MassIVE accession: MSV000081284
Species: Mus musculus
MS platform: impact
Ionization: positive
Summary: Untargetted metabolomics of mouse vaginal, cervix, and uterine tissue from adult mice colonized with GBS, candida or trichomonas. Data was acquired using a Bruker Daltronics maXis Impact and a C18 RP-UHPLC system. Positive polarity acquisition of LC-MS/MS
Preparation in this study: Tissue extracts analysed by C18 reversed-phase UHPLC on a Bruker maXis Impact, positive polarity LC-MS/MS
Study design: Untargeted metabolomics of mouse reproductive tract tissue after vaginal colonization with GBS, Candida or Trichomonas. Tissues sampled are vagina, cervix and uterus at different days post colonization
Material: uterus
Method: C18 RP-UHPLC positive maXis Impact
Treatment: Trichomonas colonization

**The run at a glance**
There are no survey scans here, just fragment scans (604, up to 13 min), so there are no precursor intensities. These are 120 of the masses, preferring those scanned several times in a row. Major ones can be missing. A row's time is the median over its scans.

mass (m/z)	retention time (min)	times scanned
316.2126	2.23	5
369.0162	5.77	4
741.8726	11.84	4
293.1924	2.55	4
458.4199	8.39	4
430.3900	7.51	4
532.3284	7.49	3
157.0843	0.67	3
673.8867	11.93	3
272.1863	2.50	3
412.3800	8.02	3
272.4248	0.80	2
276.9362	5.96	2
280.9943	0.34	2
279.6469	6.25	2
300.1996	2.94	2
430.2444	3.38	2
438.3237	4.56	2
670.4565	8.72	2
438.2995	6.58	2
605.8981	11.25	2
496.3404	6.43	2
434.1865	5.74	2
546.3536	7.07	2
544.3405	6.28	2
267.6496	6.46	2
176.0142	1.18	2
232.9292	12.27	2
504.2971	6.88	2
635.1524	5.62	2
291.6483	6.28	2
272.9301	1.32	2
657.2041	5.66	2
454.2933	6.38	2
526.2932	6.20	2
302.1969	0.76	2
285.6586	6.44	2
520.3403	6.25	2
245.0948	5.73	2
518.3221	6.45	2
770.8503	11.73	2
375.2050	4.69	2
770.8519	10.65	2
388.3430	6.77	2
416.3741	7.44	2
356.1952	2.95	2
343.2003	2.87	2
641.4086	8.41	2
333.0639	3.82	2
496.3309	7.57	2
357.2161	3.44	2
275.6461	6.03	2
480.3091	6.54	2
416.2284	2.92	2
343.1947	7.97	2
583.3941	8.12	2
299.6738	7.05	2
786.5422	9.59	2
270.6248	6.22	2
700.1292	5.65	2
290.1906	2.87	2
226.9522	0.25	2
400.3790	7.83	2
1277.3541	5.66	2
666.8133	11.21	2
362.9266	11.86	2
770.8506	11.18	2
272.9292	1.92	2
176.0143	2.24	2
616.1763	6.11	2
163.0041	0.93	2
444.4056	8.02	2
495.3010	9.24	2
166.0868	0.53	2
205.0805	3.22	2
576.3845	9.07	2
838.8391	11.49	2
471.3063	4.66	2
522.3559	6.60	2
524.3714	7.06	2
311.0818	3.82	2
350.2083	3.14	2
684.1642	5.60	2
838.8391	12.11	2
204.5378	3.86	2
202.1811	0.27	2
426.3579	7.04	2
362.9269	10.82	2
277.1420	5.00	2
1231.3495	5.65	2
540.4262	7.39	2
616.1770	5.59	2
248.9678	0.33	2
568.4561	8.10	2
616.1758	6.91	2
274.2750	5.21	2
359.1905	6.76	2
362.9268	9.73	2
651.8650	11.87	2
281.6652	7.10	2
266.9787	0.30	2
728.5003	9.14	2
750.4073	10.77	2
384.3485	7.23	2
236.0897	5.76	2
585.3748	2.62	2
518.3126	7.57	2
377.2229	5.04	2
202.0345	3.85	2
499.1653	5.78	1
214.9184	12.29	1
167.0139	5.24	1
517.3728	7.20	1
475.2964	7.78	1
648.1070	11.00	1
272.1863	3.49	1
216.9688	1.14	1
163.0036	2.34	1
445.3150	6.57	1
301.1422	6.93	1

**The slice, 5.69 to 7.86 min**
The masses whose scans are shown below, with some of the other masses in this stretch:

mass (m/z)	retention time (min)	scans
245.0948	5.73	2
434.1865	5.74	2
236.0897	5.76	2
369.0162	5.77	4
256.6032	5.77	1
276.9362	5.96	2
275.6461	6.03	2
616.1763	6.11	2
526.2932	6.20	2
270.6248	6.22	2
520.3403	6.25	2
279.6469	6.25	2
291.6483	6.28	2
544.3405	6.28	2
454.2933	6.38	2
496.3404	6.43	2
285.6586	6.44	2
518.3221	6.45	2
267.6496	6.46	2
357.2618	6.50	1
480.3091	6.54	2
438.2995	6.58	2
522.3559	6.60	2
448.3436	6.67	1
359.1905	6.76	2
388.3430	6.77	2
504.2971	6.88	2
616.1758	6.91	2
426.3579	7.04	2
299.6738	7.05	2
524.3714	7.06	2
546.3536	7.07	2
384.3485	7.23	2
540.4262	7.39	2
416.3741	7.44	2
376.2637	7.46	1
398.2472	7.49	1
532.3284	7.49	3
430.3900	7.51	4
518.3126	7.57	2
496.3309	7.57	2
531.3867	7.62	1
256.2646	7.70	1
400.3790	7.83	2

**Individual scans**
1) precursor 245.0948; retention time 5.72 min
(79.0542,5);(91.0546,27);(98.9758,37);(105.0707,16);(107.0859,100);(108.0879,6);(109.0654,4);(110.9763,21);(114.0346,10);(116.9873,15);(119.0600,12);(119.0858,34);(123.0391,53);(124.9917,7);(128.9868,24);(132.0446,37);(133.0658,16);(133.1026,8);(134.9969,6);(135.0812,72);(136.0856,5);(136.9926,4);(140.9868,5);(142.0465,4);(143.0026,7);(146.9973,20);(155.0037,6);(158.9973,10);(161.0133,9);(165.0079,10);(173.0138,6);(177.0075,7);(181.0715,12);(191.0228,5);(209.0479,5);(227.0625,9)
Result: No formula scored well. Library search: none.

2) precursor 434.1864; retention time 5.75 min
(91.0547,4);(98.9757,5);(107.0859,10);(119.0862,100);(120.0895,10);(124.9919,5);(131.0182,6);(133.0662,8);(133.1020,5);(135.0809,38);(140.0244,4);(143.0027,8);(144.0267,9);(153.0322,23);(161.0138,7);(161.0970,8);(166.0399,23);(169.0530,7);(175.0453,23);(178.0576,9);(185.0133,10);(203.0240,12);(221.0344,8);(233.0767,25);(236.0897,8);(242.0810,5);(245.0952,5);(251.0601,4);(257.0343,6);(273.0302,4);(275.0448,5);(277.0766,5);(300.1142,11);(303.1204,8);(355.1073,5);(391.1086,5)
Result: No formula scored well. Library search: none.

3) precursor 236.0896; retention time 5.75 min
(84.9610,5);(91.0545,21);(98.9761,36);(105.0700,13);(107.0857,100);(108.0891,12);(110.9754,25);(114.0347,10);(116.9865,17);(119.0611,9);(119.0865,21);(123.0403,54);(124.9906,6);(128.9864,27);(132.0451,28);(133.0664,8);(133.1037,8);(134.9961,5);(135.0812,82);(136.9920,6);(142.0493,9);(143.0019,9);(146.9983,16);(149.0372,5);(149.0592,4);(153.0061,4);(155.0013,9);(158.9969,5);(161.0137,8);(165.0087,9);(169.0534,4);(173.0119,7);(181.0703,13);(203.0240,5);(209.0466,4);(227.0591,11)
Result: No formula scored well. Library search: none.

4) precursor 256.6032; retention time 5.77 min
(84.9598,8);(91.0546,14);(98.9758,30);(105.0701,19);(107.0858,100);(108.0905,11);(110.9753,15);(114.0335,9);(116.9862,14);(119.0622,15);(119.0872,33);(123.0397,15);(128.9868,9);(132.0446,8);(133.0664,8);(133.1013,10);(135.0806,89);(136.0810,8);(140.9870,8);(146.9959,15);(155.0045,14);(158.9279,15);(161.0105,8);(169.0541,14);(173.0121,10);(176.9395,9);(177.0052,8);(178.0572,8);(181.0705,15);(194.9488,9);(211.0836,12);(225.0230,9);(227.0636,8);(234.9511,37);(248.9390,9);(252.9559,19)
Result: No formula scored well. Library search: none.

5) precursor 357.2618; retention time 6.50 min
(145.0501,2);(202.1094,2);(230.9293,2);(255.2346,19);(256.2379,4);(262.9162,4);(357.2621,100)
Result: Formula candidates: C20H37O5+ 0.10. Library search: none.

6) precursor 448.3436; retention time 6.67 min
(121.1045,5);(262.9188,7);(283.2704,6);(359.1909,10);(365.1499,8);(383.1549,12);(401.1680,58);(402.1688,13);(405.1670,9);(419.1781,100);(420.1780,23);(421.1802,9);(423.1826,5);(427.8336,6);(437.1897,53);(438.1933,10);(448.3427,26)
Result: The ion is C27H46NO4+. This scan alone may not settle the call. Some main peaks are unassigned, so the spectrum may be mixed.

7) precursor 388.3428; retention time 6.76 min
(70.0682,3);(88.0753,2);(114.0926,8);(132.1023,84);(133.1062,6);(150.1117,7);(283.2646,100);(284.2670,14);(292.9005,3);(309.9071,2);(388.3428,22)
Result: Peaks explained: 283.2646 C18H35O2+, 132.1023 C6H14NO2+. Likely 2-[bis(2-hydroxyethyl)amino]ethyl hexadecanoate, CCCCCCCCCCCCCCCC(=O)OCCN(CCO)CCO or a close isomer (C22H45NO4, [M+H]+). (p = 0.71) Class: Fatty Acyls.

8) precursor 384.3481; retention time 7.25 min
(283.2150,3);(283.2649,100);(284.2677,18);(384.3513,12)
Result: Ion formula probably C23H46NO3+. (p = 0.85)

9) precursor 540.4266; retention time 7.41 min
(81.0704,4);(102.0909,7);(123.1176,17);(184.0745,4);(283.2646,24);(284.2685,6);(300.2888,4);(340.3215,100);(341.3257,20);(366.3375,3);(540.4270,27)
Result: Fragments: 340.3215 C21H42NO2+, 283.2646 C18H35O2+, 123.1176 C9H15+. Likely formula C31H57NO6 ([M+H]+, ion C31H58NO6+). (p = 0.81). Class: Fatty Acyls.
Possible structures for C31H57NO6 [M+H]+ (probability):
- CCCCCCCCCCCCCCCC(=O)OCCN1C(C)(C)CC(OC(=O)CCC(=O)O)CC1(C)C (in silico) (0.23)
- not listed (0.77)

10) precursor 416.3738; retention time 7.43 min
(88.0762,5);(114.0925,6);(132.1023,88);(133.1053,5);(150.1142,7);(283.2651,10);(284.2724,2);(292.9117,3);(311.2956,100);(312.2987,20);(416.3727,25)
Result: Tentatively CCCCCCCCCCCCCCCCCC(=O)OCCN(CCO)CCO or a related isomer (C24H49NO4, [M+H]+). (p = 0.63) Class: Fatty Acyls.

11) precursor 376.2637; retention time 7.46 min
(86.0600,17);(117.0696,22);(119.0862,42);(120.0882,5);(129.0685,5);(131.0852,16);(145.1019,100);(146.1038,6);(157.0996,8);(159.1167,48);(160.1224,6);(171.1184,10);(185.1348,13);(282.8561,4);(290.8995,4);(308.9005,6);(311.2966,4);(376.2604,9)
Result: Assigned ions: 159.1167 C12H15+, 145.1019 C11H13+, 119.0862 C9H11+, 117.0696 C9H9+. Likely formula C26H33NO ([M+H]+, ion C26H34NO+). (p = 0.87)

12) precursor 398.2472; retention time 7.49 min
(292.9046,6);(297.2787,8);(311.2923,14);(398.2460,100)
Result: Elutes with scan 11, and the two masses fit one molecule, C26H33NO, as [M+H]+ there and [M+Na]+ here. That would make the ion C26H33NNaO+.

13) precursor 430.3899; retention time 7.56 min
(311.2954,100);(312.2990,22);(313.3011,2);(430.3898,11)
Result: Tentatively bis(2-hydroxyethyl)-methyl-(2-octadecanoyloxyethyl)azanium, CCCCCCCCCCCCCCCCCC(=O)OCC[N+](C)(CCO)CCO or a related isomer (C25H52NO4, [M]+). (p = 0.62)

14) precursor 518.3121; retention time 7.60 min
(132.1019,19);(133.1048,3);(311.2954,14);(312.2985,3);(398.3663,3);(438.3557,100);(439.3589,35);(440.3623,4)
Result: Mass differences fit SO3 to 438.3557. Likely formula C24H49NO7S ([M+Na]+, ion C24H49NNaO7S+). (p = 0.89).
Possible structures for C24H49NO7S [M+Na]+ (probability):
- CCCCCCCCCCCCCCCCCC(=O)OCCN(CCO)CCOS(=O)(=O)O (in silico) (0.21)
- not listed (0.79)

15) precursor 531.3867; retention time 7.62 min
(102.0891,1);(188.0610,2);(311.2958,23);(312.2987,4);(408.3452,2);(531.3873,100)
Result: Ion formula probably C27H56NaO8+. (p = 0.73) Class: Organooxygen compounds. Another ion of the same compound would help confirm this.

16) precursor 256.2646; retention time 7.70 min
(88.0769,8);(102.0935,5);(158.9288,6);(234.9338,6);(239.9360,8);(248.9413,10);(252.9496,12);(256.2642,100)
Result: The ion is C16H34NO+. This scan alone may not settle the call.

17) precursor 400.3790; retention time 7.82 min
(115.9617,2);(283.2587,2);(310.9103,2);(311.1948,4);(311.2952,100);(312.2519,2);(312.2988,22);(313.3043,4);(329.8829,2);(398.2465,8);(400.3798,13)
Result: Tentatively 2-hydroxyethyl-dimethyl-(2-octadecanoyloxyethyl)azanium, CCCCCCCCCCCCCCCCCC(=O)OCC[N+](C)(C)CCO or a related isomer (C24H50NO3, [M]+). This scan alone may not settle the call. (p = 0.53)

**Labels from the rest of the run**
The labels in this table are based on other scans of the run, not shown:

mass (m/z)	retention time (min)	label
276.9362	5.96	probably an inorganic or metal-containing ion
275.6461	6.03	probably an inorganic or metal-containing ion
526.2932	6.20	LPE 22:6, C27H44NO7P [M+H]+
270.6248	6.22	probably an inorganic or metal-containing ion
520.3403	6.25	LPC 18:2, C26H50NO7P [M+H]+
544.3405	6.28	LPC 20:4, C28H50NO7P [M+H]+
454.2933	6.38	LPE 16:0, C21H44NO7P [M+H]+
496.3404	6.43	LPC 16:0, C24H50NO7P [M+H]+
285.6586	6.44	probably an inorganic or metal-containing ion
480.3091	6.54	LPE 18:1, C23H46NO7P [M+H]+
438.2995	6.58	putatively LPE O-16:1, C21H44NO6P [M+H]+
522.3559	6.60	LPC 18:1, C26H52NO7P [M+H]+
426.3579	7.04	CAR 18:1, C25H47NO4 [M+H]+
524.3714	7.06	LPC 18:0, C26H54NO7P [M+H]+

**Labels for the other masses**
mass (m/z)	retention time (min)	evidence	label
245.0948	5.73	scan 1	not assigned
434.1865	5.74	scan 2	not assigned
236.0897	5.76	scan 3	not assigned
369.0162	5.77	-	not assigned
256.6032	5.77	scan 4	not assigned
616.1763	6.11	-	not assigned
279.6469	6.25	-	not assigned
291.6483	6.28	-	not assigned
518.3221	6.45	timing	probably [M+Na]+ of the molecule that gives 496.3404 (LPC 16:0)
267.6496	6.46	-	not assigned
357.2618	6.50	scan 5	not assigned
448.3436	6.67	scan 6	probably C27H46NO4+ (the spectrum may be mixed)
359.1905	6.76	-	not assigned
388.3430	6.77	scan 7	likely 2-[bis(2-hydroxyethyl)amino]ethyl hexadecanoate or an isomer, C22H45NO4 [M+H]+, usually a lab contaminant
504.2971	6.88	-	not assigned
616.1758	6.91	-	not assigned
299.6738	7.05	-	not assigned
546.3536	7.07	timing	probably [M+Na]+ of the molecule that gives 524.3714 (LPC 18:0)
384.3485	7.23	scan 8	tentatively C23H46NO3+
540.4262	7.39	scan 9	probably C31H57NO6 [M+H]+
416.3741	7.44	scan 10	tentatively CCCCCCCCCCCCCCCCCC(=O)OCCN(CCO)CCO or an isomer, C24H49NO4 [M+H]+, usually a lab contaminant
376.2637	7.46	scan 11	probably C26H33NO [M+H]+
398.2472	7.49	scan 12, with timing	probably [M+Na]+ of the molecule that gives 376.2637 (C26H33NO)
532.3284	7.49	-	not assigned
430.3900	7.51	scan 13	tentatively bis(2-hydroxyethyl)-methyl-(2-octadecanoyloxyethyl)azanium or an isomer, C25H52NO4 [M]+, usually a lab contaminant
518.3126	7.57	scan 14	probably C24H49NO7S [M+Na]+
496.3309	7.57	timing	probably [M+H]+ of the molecule that gives 518.3126 (C24H49NO7S)
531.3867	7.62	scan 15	tentatively C27H56NaO8+
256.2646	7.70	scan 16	probably C16H34NO+
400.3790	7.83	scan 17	tentatively 2-hydroxyethyl-dimethyl-(2-octadecanoyloxyethyl)azanium or an isomer, C24H50NO3 [M]+, usually a lab contaminant

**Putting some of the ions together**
- At 6.43 min, 2 masses probably come from one molecule, LPC 16:0 (C24H50NO7P): 496.3404 [M+H]+ and 518.3221 [M+Na]+.
- At 7.06 min, 2 masses probably come from one molecule, LPC 18:0 (C26H54NO7P): 524.3714 [M+H]+ and 546.3536 [M+Na]+.
- At 7.46 min, 2 masses probably come from one molecule, C26H33NO: 376.2637 [M+H]+ and 398.2472 [M+Na]+.
- At 7.57 min, 2 masses probably come from one molecule, C24H49NO7S: 518.3126 [M+Na]+ and 496.3309 [M+H]+.